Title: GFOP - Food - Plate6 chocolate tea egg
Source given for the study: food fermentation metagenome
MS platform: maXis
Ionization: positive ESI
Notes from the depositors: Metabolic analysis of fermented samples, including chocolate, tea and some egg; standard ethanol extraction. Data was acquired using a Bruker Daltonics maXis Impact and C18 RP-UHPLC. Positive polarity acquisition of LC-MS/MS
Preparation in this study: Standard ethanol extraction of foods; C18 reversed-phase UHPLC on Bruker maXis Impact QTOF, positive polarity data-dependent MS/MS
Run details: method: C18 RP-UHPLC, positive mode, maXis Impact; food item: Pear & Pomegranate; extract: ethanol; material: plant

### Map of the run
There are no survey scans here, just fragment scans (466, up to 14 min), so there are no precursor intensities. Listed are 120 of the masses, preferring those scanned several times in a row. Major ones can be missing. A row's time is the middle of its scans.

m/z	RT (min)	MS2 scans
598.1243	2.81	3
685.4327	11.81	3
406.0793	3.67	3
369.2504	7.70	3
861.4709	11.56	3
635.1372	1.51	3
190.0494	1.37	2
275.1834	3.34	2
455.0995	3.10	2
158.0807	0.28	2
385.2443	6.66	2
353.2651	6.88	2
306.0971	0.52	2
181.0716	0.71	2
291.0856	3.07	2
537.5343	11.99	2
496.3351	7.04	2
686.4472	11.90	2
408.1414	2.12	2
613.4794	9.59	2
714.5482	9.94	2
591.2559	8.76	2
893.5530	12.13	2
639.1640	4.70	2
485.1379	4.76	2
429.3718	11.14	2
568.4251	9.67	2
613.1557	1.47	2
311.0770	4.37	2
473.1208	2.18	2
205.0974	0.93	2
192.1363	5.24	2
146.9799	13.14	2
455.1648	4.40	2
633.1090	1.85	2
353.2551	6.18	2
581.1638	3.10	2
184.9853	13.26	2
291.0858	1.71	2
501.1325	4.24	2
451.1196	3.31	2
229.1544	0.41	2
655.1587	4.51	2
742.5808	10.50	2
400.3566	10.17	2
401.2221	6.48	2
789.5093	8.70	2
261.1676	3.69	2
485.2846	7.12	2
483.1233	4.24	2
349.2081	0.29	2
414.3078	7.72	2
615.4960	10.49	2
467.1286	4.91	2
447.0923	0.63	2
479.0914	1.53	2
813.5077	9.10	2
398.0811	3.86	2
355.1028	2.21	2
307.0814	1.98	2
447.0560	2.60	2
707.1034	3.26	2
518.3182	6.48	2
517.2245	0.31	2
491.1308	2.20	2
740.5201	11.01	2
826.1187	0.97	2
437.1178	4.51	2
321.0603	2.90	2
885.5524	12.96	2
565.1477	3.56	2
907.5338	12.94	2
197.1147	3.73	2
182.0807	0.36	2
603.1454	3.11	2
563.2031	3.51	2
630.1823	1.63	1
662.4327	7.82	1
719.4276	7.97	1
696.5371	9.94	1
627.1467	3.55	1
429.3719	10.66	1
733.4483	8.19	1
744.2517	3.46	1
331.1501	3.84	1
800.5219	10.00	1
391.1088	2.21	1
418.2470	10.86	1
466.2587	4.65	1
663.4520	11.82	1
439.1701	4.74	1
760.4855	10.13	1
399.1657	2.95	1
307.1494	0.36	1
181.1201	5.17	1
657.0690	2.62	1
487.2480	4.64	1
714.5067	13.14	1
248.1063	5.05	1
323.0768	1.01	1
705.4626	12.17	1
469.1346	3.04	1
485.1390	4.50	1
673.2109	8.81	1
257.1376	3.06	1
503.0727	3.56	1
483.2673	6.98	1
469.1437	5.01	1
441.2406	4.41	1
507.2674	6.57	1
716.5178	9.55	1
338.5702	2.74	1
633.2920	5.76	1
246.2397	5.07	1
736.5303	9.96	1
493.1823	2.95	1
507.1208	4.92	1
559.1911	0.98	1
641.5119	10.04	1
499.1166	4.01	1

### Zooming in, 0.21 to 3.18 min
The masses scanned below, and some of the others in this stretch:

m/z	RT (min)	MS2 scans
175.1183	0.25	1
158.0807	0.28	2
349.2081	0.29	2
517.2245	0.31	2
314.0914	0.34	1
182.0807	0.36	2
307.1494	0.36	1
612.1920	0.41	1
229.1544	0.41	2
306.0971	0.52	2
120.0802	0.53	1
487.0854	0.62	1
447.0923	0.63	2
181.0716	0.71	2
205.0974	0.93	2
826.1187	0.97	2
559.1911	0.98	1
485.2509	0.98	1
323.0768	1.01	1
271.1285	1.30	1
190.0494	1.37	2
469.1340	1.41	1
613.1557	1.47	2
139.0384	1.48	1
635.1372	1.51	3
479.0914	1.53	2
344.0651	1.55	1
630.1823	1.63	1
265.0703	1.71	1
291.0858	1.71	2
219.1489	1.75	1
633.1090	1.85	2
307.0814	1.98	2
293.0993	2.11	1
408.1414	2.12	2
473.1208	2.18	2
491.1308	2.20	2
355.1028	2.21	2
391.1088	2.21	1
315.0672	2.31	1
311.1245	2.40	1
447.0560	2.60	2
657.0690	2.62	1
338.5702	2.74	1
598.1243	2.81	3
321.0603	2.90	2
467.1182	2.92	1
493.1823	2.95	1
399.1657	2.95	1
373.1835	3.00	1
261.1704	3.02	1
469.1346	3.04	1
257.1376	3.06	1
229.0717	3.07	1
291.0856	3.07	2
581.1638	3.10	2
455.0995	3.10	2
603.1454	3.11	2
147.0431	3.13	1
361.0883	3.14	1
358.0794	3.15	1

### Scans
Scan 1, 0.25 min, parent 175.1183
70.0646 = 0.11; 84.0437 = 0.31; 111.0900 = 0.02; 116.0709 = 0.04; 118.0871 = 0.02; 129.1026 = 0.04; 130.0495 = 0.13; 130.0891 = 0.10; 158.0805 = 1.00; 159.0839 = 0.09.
Tentative composition C6H15N4O2+. The call may need more than this one scan.

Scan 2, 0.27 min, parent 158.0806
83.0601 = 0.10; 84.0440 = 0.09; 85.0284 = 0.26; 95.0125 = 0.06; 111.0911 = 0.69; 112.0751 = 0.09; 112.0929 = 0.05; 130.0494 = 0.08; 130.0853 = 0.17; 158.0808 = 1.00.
Ion formula C7H12NO3+; adduct and structure open.

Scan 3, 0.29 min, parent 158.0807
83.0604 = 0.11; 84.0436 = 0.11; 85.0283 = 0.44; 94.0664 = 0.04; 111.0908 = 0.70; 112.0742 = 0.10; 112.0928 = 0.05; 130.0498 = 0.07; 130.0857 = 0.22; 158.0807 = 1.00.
Ion formula C7H12NO3+; adduct and structure open. (p = 0.92).
Peak assignments:
84.0436 = C4H6NO+ (C3H6O2 lost)
85.0283 = C4H5O2+ (C3H7NO lost)
94.0664 = C6H8N+ (CH2O2 + H2O lost)
112.0742 = C6H10NO+ (CH2O2 lost)
130.0498 = C5H8NO3+ (C2H4 lost)
130.0857 = C6H12NO2+ (CO lost)
158.0807 = C7H12NO3+ (precursor)

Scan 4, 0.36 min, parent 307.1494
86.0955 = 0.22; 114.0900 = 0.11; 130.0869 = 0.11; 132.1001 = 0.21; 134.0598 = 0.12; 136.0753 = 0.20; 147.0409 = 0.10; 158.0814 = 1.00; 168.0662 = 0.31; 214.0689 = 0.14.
By mass alone: 130.0869 C6H12NO2+, 86.0955 C5H12N+. Often a marker: 86.0955 (leucine or isoleucine immonium); isomers are possible. Formula: undetermined. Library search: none.

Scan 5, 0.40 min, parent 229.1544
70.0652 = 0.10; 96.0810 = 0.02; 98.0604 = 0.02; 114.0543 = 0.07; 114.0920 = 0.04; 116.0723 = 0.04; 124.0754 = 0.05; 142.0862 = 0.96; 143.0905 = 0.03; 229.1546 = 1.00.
[M]+ of C11H21N2O3; best candidate, uncertain: Tmap, CC(C(=O)N1CCCC1C(=O)[O-])[N+](C)(C)C. (p = 0.69).
Peak assignments:
70.0652 = C4H8N+ (C7H13NO3 lost)
114.0543 = C5H8NO2+ (C6H13NO lost)
124.0754 = C7H10NO+ (C4H11NO2 lost)
142.0862 = C7H12NO2+ (C4H9NO lost)
229.1546 = C11H21N2O3+ (precursor)
Chance of each structure:
Tmap, CC(C(=O)N1CCCC1C(=O)[O-])[N+](C)(C)C as [M]+ (69%)
C[N+](C)(C)CCC(=O)N1CCCC1C(=O)O as [M]+ (in silico) (3%)
none of these (28%)

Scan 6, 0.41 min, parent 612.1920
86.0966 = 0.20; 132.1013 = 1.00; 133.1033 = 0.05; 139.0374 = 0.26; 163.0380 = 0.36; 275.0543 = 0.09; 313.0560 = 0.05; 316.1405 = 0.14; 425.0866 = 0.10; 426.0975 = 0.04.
Tentative formulas, best first: C27H34NO15+ 0.58. Under C27H34NO15+: assigned ions: 425.0866 C15H21O14+, 316.1405 C14H22NO7+, 313.0560 C13H13O9+, 275.0543 C14H11O6+, 163.0380 C9H7O3+, 139.0374 C7H7O3+. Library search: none.

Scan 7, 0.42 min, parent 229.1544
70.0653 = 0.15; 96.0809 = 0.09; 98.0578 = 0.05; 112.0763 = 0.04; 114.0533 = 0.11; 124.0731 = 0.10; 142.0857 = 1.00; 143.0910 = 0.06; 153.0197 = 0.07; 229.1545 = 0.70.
[M]+ of C11H21N2O3; best candidate, uncertain: Tmap, CC(C(=O)N1CCCC1C(=O)[O-])[N+](C)(C)C. (p = 0.67).
Peak assignments:
70.0653 = C4H8N+ (C7H13NO3 lost)
96.0809 = C6H10N+ (C5H11NO3 lost)
98.0578 = C5H8NO+ (C6H13NO2 lost)
112.0763 = C6H10NO+ (C5H11NO2 lost)
114.0533 = C5H8NO2+ (C6H13NO lost)
142.0857 = C7H12NO2+ (C4H9NO lost)
229.1545 = C11H21N2O3+ (precursor)
Chance of each structure:
Tmap, CC(C(=O)N1CCCC1C(=O)[O-])[N+](C)(C)C as [M]+ (67%)
C[N+](C)(C)CCC(=O)N1CCCC1C(=O)O as [M]+ (in silico) (3%)
none of these (30%)

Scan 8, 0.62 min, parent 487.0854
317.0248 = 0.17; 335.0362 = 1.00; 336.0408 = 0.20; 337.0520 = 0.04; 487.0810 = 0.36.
Tentative composition C21H20NaO12+. (p = 0.83)

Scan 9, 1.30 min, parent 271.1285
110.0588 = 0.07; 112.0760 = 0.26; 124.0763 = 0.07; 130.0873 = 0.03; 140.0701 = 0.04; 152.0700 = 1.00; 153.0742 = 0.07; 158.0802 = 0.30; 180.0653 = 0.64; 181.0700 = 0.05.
C12H19N2O5+; most likely C12H18N2O5 as [M+H]+. No structure assigned. (p = 0.85). Class: Carboxylic acids and derivatives.
Peak assignments:
110.0588 = C6H8NO+ (C6H11NO4 lost)
112.0760 = C6H10NO+ (C6H9NO4 lost)
124.0763 = C7H10NO+ (C5H9NO4 lost)
152.0700 = C8H10NO2+ (C4H9NO3 lost)
158.0802 = C7H12NO3+ (C5H7NO2 lost)
180.0653 = C9H10NO3+ (C3H9NO2 lost)
Chance of each structure for C12H18N2O5 [M+H]+:
C#CCC(NC(=O)CCC(NCC)C(=O)O)C(=O)O (in silico) (13%)
C#CCC(NC(=O)CCC(C(=O)O)N(C)C)C(=O)O (in silico) (5%)
none of these (82%)

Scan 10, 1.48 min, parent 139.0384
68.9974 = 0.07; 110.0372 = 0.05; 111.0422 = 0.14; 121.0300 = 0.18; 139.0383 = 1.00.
C7H7O3+; most likely C7H6O3 as [M+H]+. No structure assigned. (p = 0.89).
Peak assignments:
68.9974 = C3HO2+ (C4H6O lost)
111.0422 = C6H7O2+ (CO lost)
139.0383 = C7H7O3+ (precursor)
Chance of each structure for C7H6O3 [M+H]+:
2,4-Dihydroxybenzaldehyde, O=Cc1ccc(O)cc1O (27%)
2-(2-oxopropylidene)furan-3-one, CC(=O)C=C1OC=CC1=O (5%)
Salicylic acid, O=C(O)c1ccccc1O (5%)
none of these (63%)

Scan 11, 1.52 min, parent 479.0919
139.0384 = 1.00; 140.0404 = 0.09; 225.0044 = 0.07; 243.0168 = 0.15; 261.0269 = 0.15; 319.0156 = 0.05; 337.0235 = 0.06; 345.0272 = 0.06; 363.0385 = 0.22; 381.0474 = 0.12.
Tentative formulas, best first: C20H19N2O12+ 0.24. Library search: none.

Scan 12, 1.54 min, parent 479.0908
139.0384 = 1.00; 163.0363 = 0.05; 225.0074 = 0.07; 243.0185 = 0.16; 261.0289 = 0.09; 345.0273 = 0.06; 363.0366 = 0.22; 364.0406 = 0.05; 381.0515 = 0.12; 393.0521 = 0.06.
Formula: undetermined. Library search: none.

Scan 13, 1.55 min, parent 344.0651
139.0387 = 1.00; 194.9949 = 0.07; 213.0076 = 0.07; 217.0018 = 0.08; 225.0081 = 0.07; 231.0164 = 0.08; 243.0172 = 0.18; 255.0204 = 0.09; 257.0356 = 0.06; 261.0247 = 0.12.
Formula: undetermined. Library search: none.

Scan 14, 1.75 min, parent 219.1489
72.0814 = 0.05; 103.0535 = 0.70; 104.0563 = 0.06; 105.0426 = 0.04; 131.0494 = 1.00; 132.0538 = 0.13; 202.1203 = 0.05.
C13H19N2O+; most likely C13H18N2O as [M+H]+. No structure assigned. (p = 1.00). Class: Cinnamic acids and derivatives.
Peak assignments:
72.0814 = C4H10N+ (C9H9NO lost)
103.0535 = C8H7+ (C5H12N2O lost)
131.0494 = C9H7O+ (C4H12N2 lost)
202.1203 = C13H16NO+ (NH3 lost)
Chance of each structure for C13H18N2O [M+H]+:
Cinnamoyl putrescin, NCCCCNC(=O)C=Cc1ccccc1 (16%)
none of these (84%)

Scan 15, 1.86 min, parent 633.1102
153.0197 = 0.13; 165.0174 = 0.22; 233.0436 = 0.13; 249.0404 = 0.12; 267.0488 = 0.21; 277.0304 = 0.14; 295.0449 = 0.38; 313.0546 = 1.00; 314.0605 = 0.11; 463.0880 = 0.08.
C28H25O17+; most likely C28H24O17 as [M+H]+. No structure assigned. (p = 0.96).
Peak assignments:
165.0174 = C8H5O4+
233.0436 = C12H9O5+
249.0404 = C12H9O6+
267.0488 = C12H11O7+
277.0304 = C13H9O7+
295.0449 = C13H11O8+
313.0546 = C13H13O9+
463.0880 = C21H19O12+ (C7H6O5 lost)
Chance of each structure for C28H24O17 [M+H]+:
O=C(OC1Cc2c(O)cc3c(c2OC1c1cc(O)c(O)c(O)c1)C1(O)C(=O)OC(C(O)CO)C1(O)O3)c1cc(O)c(O)c(O)c1 (37%)
O=C1OC(C(O)COc2c(O)cc(O)c3c2OC(c2cc(O)c(O)c(O)c2)C(OC(=O)c2cc(O)c(O)c(O)c2)C3)C(O)=C1O (3%)
none of these (60%)

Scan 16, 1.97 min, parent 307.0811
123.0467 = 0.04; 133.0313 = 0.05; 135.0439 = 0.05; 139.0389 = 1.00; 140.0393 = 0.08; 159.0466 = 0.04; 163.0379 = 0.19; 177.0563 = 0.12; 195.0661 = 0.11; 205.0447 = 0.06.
[M+H]+ of Epigallocatechin (C15H14O7); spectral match. Oc1cc(O)c2c(c1)OC(c1cc(O)c(O)c(O)c1)C(O)C2. (Phenylpropanoids and polyketides > Flavonoids).
Peak assignments:
135.0439 = C8H7O2+ (C7H8O5 lost)
139.0389 = C7H7O3+ (C8H8O4 lost)
163.0379 = C9H7O3+ (C6H8O4 lost)
195.0661 = C10H11O4+ (C5H4O3 lost)

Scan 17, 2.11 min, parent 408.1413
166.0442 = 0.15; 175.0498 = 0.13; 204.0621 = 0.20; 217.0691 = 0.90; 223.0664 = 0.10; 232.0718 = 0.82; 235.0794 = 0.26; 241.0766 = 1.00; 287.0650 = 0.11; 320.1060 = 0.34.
Tentative formulas, best first: C15H26N3O8S+ 0.09. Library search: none.

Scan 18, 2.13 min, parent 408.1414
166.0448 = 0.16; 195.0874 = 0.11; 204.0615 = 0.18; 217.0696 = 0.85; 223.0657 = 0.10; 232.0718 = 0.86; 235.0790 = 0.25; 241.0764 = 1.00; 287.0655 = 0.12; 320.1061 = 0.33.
Tentative formulas, best first: C15H26N3O8S+ 0.09. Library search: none.

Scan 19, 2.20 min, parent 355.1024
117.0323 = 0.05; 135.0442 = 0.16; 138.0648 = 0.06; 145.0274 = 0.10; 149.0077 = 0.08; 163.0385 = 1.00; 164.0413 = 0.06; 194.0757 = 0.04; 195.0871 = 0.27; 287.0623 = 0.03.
Formula C16H18O9, ion [M+H]+. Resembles Chlorogenic Acid (O=C(C=Cc1ccc(O)c(O)c1)OC1CC(O)(C(=O)O)CC(O)C1O) but not peak for peak; possibly an isomer. Could also be Cryptochlorogenic acid (O=C(C=Cc1ccc(O)c(O)c1)OC1C(O)CC(O)(C(=O)O)CC1O). Compound class: Organooxygen compounds.
Peak assignments:
117.0323 = C8H5O+
135.0442 = C8H7O2+
145.0274 = C9H5O2+
163.0385 = C9H7O3+ (C7H12O6 lost)

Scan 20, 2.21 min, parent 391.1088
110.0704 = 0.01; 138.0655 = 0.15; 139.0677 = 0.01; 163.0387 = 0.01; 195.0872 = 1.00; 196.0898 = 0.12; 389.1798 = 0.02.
Tentative formulas, best first: C13H19N4O10+ 0.20. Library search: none.

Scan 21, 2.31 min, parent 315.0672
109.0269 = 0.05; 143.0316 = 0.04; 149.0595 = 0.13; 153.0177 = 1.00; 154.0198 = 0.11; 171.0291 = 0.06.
Ion formula C13H15O9+; adduct and structure open. (p = 0.90).
Peak assignments:
109.0269 = C6H5O2+
143.0316 = C6H7O4+ (C7H8O5 lost)
149.0595 = C9H9O2+ (C4H6O7 lost)
153.0177 = C7H5O4+ (C6H10O5 lost)
171.0291 = C7H7O5+ (C6H8O4 lost)

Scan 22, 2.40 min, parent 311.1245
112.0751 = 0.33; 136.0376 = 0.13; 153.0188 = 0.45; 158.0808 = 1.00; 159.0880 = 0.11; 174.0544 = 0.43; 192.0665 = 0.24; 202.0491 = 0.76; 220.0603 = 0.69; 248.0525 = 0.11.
C14H19N2O6+; most likely C14H18N2O6 as [M+H]+. No structure assigned. (p = 0.96).
Peak assignments:
112.0751 = C6H10NO+ (C8H9NO5 lost)
136.0376 = C7H6NO2+ (C7H13NO4 lost)
153.0188 = C7H5O4+ (C7H14N2O2 lost)
158.0808 = C7H12NO3+ (C7H7NO3 lost)
174.0544 = C10H8NO2+ (C4H11NO4 lost)
202.0491 = C11H8NO3+
220.0603 = C11H10NO4+ (C3H9NO2 lost)
248.0525 = C12H10NO5+

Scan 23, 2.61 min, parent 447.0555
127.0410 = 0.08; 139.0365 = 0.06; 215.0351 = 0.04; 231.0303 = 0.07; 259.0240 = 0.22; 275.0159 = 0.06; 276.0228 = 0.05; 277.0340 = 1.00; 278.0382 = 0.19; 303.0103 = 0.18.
Ion formula C20H15O12+; adduct and structure open. (p = 0.91).
Peak assignments:
139.0365 = C7H7O3+
259.0240 = C13H7O6+ (C7H8O6 lost)
275.0159 = C13H7O7+ (C7H8O5 lost)
277.0340 = C13H9O7+ (C7H6O5 lost)

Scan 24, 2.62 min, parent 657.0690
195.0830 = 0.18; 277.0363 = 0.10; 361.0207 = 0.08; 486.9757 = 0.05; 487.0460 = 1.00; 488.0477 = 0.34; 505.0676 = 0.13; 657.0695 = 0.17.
C27H22NaO18+; most likely C27H22O18 as [M+Na]+. No structure assigned. (p = 0.96). Class: Tannins.
Peak assignments:
505.0676 = C24H18NaO11+ (C3H4O7 lost)
657.0695 = C27H22NaO18+ (precursor)
Chance of each structure for C27H22O18 [M+Na]+:
Corilagin, O=C(OC1OC2COC(=O)c3cc(O)c(O)c(O)c3-c3c(cc(O)c(O)c3O)C(=O)OC(C2O)C1O)c1cc(O)c(O)c(O)c1 (11%)
O=C(OC(C(=O)CO)C1OC(=O)c2cc(O)c(O)c(O)c2-c2c(cc(O)c(O)c2O)C(=O)OCC1O)c1cc(O)c(O)c(O)c1 (8%)
sanguiin h4, O=C(OC1OC(CO)C(O)C2OC(=O)c3cc(O)c(O)c(O)c3-c3c(cc(O)c(O)c3O)C(=O)OC12)c1cc(O)c(O)c(O)c1 (6%)
Strictinin, O=C(OC1OC2COC(=O)c3cc(O)c(O)c(O)c3-c3c(cc(O)c(O)c3O)C(=O)OC2C(O)C1O)c1cc(O)c(O)c(O)c1 (4%)
Phyllanemblinin B, O=C(OC1OC(CO)C2OC(=O)c3cc(O)c(O)c(O)c3-c3c(cc(O)c(O)c3O)C(=O)OC1C2O)c1cc(O)c(O)c(O)c1 (4%)
none of these (67%)

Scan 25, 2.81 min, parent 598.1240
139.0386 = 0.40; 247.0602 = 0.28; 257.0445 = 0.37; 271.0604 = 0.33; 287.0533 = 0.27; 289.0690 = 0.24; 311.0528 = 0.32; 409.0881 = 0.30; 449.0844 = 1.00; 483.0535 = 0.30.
Tentative formulas, best first: C28H24NO14+ 0.10. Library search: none.

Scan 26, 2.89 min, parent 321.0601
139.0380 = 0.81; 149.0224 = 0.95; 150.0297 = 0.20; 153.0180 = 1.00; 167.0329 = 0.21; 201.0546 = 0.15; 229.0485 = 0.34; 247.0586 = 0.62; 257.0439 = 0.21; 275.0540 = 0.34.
[M+H]+ of C15H12O8; best candidate, uncertain: Dihydromyricetin, O=C1c2c(O)cc(O)cc2OC(c2cc(O)c(O)c(O)c2)C1O. (p = 0.65).
Peak assignments:
139.0380 = C7H7O3+ (C8H6O5 lost)
149.0224 = C8H5O3+ (C7H8O5 lost)
153.0180 = C7H5O4+ (C8H8O4 lost)
167.0329 = C8H7O4+ (C7H6O4 lost)
201.0546 = C12H9O3+ (C3H4O5 lost)
229.0485 = C13H9O4+ (C2H4O4 lost)
247.0586 = C13H11O5+ (C2H2O3 lost)
257.0439 = C14H9O5+ (CH2O2 + H2O lost)
275.0540 = C14H11O6+ (CH2O2 lost)
Chance of each structure for C15H12O8 [M+H]+:
Dihydromyricetin, O=C1c2c(O)cc(O)cc2OC(c2cc(O)c(O)c(O)c2)C1O (65%)
O=C1C(O)c2c(O)cc(O)cc2OC1c1ccc(O)c(O)c1O (15%)
O=C1c2c(O)cc(O)cc2OC(c2cc(O)c(O)cc2O)C1O (5%)
O=C1c2c(O)cc(O)cc2OC(c2c(O)cc(O)cc2O)C1O (5%)
none of these (10%)

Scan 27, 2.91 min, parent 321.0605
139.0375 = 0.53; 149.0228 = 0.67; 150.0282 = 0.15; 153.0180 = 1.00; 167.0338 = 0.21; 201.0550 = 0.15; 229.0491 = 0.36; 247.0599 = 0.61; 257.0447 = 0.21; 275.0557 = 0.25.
[M+H]+ of C15H12O8; best candidate, uncertain: Dihydromyricetin, O=C1c2c(O)cc(O)cc2OC(c2cc(O)c(O)c(O)c2)C1O. (p = 0.64). Class: Flavonoids.
Peak assignments:
139.0375 = C7H7O3+ (C8H6O5 lost)
149.0228 = C8H5O3+ (C7H8O5 lost)
153.0180 = C7H5O4+ (C8H8O4 lost)
167.0338 = C8H7O4+ (C7H6O4 lost)
201.0550 = C12H9O3+ (C3H4O5 lost)
229.0491 = C13H9O4+ (C2H4O4 lost)
247.0599 = C13H11O5+ (C2H2O3 lost)
257.0447 = C14H9O5+ (CH2O2 + H2O lost)
275.0557 = C14H11O6+ (CH2O2 lost)
Chance of each structure for C15H12O8 [M+H]+:
Dihydromyricetin, O=C1c2c(O)cc(O)cc2OC(c2cc(O)c(O)c(O)c2)C1O (64%)
O=C1C(O)c2c(O)cc(O)cc2OC1c1ccc(O)c(O)c1O (15%)
O=C1c2c(O)cc(O)cc2OC(c2cc(O)c(O)cc2O)C1O (5%)
O=C1c2c(O)cc(O)cc2OC(c2c(O)cc(O)cc2O)C1O (5%)
none of these (11%)

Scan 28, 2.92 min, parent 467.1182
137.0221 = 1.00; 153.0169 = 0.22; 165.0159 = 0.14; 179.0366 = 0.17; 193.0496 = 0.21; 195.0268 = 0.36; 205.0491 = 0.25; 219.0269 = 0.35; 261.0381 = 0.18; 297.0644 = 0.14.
C21H23O12+; most likely C21H22O12 as [M+H]+. No structure assigned. (p = 0.96).
Peak assignments:
137.0221 = C7H5O3+
153.0169 = C7H5O4+
165.0159 = C8H5O4+
193.0496 = C10H9O4+
195.0268 = C9H7O5+
205.0491 = C11H9O4+
219.0269 = C11H7O5+
261.0381 = C13H9O6+

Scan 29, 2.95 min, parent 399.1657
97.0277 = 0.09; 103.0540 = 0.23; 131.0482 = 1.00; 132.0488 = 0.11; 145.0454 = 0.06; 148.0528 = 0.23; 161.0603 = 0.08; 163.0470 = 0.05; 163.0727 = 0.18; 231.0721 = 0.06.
C19H27O9+; most likely C19H26O9 as [M+H]+. No structure assigned. (p = 0.92).
Peak assignments:
97.0277 = C5H5O2+
103.0540 = C8H7+
131.0482 = C9H7O+
161.0603 = C10H9O2+
163.0727 = C10H11O2+
231.0721 = C6H15O9+ (C13H12 lost)

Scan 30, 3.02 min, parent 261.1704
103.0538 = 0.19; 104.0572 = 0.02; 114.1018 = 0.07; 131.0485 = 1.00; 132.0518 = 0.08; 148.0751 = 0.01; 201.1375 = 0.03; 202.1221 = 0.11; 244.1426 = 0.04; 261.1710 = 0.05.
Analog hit: Coumaroyl agmatine | NC(N)=NCCCCNC(=O)C=Cc1ccc(O)cc1 | [M+H]+ | delta -15.9949 | -O. (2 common, 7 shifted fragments) Ion C14H21N4O+, neutral C14H20N4O. Most simply one oxygen fewer (a deoxy form), position undetermined.
Peak assignments:
103.0538 = C8H7+ (C6H14N4O lost)
114.1018 = C5H12N3+ (C9H9NO lost)
131.0485 = C9H7O+ (C5H14N4 lost)
201.1375 = C13H17N2+ (CH4N2O lost)
202.1221 = C13H16NO+ (CH5N3 lost)
244.1426 = C14H18N3O+ (NH3 lost)
261.1710 = C14H21N4O+ (precursor)

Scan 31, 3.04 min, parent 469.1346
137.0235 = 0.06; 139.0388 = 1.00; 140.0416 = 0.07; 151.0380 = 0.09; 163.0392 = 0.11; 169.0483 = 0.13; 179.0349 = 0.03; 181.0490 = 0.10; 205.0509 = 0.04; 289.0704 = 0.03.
C21H25O12+; most likely C21H24O12 as [M+H]+. No structure assigned. (p = 0.96). Class: Flavonoids.
Peak assignments:
137.0235 = C7H5O3+
139.0388 = C7H7O3+
151.0380 = C8H7O3+
163.0392 = C9H7O3+
169.0483 = C8H9O4+
181.0490 = C9H9O4+

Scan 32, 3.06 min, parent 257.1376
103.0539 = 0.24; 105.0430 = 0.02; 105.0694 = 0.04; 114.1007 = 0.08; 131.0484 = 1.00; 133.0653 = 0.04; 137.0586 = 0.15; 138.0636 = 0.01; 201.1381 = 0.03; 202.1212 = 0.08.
C13H21O5+; most likely C13H20O5 as [M+H]+. No structure assigned. (p = 0.96).
Peak assignments:
103.0539 = C8H7+
131.0484 = C9H7O+
137.0586 = C8H9O2+ (C5H12O3 lost)
Chance of each structure for C13H20O5 [M+H]+:
2-[4-(3-Hydroxypropyl)-2-methoxyphenoxy]-1,3-propanediol, COc1cc(CCCO)ccc1OC(CO)CO (38%)
COc1cc(CCC(O)CC(O)CO)ccc1O (in silico) (7%)
6-(3-hydroxy-4-methoxyphenyl)hexane-1,2,4-triol, COc1ccc(CCC(O)CC(O)CO)cc1O (3%)
none of these (52%)

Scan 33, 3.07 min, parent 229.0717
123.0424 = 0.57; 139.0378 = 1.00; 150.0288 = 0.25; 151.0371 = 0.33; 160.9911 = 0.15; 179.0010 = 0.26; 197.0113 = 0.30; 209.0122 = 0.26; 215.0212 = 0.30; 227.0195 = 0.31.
Tentative formulas, best first: C11H9N4O2+ 0.54; C10H13O6+ 0.14. Top candidate: [M+H]+ of C11H8N4O2. Under C11H9N4O2+: assigned ions: 150.0288 C6H4N3O2+, 123.0424 C7H7O2+. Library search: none.

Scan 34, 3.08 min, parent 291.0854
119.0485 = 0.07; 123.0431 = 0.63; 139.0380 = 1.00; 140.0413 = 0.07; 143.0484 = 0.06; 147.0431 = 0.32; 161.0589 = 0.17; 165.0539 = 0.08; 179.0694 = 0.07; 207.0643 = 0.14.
Putatively epicatechin (C15H14O6, [M+H]+): Oc1cc(O)c2c(c1)OC(c1ccc(O)c(O)c1)C(O)C2 The spectrum does not separate it from 3`,4,4`,5,7-Pentahydroxyflavan (Oc1cc(O)c2c(c1)OC(c1ccc(O)c(O)c1)CC2O). Belongs to Phenylpropanoids and polyketides / Flavonoids.
Peak assignments:
119.0485 = C8H7O+ (C7H8O5 lost)
123.0431 = C7H7O2+ (C8H8O4 lost)
139.0380 = C7H7O3+ (C8H8O3 lost)
143.0484 = C10H7O+ (C5H8O5 lost)
147.0431 = C9H7O2+ (C6H8O4 lost)
161.0589 = C10H9O2+ (C5H6O4 lost)
165.0539 = C9H9O3+ (C6H6O3 lost)
179.0694 = C10H11O3+ (C5H4O3 lost)
207.0643 = C11H11O4+ (C4H4O2 lost)

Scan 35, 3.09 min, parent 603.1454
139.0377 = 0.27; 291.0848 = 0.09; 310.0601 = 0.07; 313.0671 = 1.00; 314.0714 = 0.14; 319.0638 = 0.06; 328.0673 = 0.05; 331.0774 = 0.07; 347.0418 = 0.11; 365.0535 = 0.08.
Comes out with scan 34, and together they fit one molecule, C15H14O6, as [M+H]+ there and [2M+Na]+ here. That would make the ion C30H28NaO12+.
Peak assignments:
139.0377 = C7H7O3+

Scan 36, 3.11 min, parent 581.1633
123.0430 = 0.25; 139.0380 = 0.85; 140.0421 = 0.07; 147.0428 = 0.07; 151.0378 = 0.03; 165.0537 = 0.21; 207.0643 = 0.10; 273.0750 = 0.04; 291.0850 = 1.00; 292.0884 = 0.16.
Comes out with scan 34, and the two masses fit one molecule, C15H14O6, as [M+H]+ there and [2M+H]+ here. So this ion is probably C30H29O12+.
Peak assignments:
123.0430 = C7H7O2+
139.0380 = C7H7O3+
147.0428 = C9H7O2+
165.0537 = C9H9O3+
207.0643 = C11H11O4+
291.0850 = C15H15O6+

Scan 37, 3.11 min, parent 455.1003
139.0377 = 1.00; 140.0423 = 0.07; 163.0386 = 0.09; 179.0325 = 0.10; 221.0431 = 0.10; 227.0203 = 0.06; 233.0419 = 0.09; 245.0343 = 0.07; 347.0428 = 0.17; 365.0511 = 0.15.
Tentative formulas, best first: C21H19N4O6S+ 0.08. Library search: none.

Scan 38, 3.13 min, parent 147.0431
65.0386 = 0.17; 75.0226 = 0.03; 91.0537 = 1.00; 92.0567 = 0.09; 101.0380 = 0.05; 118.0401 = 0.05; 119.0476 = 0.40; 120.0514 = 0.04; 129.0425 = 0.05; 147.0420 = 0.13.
Ion formula C9H7O2+; adduct and structure open. (p = 1.00).
Peak assignments:
65.0386 = C5H5+ (C4H2O2 lost)
91.0537 = C7H7+ (C2O2 lost)
101.0380 = C8H5+ (CH2O2 lost)
119.0476 = C8H7O+ (CO lost)
147.0420 = C9H7O2+ (precursor)

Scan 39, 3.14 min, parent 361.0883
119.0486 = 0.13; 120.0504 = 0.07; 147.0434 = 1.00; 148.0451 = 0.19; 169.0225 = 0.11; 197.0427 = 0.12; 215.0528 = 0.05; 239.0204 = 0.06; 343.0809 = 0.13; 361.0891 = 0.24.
[M+Na]+ of C16H18O8, probably O=C(C=Cc1ccc(O)cc1)OC1CC(O)(C(=O)O)CC(O)C1O. (p = 0.72).
Peak assignments:
119.0486 = C8H7O+
147.0434 = C9H7O2+ coumaroyl acylium
361.0891 = C16H18NaO8+ (precursor)
Chance of each structure for C16H18O8 [M+Na]+:
O=C(C=Cc1ccc(O)cc1)OC1CC(O)(C(=O)O)CC(O)C1O (72%)
4-P-Coumaroylquinic acid, O=C(C=Cc1ccc(O)cc1)OC1C(O)CC(O)(C(=O)O)CC1O (4%)
none of these (24%)

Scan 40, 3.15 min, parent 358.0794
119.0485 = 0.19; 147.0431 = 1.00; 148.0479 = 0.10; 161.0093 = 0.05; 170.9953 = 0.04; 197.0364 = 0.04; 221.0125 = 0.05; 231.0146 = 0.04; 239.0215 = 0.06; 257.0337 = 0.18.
Formula: undetermined. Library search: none.

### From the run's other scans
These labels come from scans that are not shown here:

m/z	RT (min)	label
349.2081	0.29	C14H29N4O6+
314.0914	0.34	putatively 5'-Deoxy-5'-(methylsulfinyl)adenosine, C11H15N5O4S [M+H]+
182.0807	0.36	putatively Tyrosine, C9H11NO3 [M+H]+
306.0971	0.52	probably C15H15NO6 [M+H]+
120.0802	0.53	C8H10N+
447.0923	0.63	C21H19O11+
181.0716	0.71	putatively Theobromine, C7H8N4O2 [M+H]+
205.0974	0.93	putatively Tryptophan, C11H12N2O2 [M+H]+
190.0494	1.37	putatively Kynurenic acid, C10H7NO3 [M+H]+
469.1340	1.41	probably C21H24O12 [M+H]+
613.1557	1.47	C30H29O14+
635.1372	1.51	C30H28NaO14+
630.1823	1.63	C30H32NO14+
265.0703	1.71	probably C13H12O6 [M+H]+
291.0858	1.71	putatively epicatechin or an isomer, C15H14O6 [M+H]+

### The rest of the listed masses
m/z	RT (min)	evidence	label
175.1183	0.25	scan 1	tentatively C6H15N4O2+
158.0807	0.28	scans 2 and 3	probably C7H12NO3+
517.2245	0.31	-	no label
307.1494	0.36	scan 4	no label
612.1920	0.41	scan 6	no label
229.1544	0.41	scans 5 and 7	tentatively Tmap, C11H21N2O3 [M]+
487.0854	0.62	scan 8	tentatively C21H20NaO12+
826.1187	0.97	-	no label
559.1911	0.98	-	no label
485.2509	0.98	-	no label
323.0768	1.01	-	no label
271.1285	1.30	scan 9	probably C12H18N2O5 [M+H]+
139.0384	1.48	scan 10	probably C7H6O3 [M+H]+
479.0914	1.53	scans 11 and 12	no label
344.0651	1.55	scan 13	no label
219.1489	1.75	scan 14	probably C13H18N2O [M+H]+
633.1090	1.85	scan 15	probably C28H24O17 [M+H]+
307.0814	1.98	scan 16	putatively Epigallocatechin, C15H14O7 [M+H]+
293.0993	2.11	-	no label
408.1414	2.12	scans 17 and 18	no label
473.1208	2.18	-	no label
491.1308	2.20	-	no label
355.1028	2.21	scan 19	tentatively Chlorogenic Acid or an isomer, C16H18O9 [M+H]+
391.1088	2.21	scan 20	no label
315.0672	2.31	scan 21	C13H15O9+
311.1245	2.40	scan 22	probably C14H18N2O6 [M+H]+
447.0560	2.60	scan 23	C20H15O12+
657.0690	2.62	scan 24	probably C27H22O18 [M+Na]+
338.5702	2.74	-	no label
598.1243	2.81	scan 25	no label
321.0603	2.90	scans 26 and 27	tentatively Dihydromyricetin, C15H12O8 [M+H]+
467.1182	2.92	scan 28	probably C21H22O12 [M+H]+
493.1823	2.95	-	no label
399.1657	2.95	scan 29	probably C19H26O9 [M+H]+
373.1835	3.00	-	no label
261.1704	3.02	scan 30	probably C14H20N4O [M+H]+
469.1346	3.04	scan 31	probably C21H24O12 [M+H]+
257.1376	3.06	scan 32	probably C13H20O5 [M+H]+
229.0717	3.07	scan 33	no label
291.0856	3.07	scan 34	putatively epicatechin or an isomer, C15H14O6 [M+H]+
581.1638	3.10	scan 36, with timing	probably [2M+H]+ of the molecule that gives 291.0856 (putatively epicatechin or an isomer)
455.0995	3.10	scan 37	no label
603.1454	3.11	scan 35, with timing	probably [2M+Na]+ of the molecule that gives 291.0856 (putatively epicatechin or an isomer)
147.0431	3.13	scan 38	C9H7O2+
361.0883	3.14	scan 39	likely O=C(C=Cc1ccc(O)cc1)OC1CC(O)(C(=O)O)CC(O)C1O, C16H18O8 [M+Na]+
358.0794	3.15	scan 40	no label

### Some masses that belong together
- At 3.07 min, 3 masses probably come from one molecule, putatively epicatechin or an isomer (C15H14O6): 291.0856 [M+H]+, 581.1638 [2M+H]+ and 603.1454 [2M+Na]+.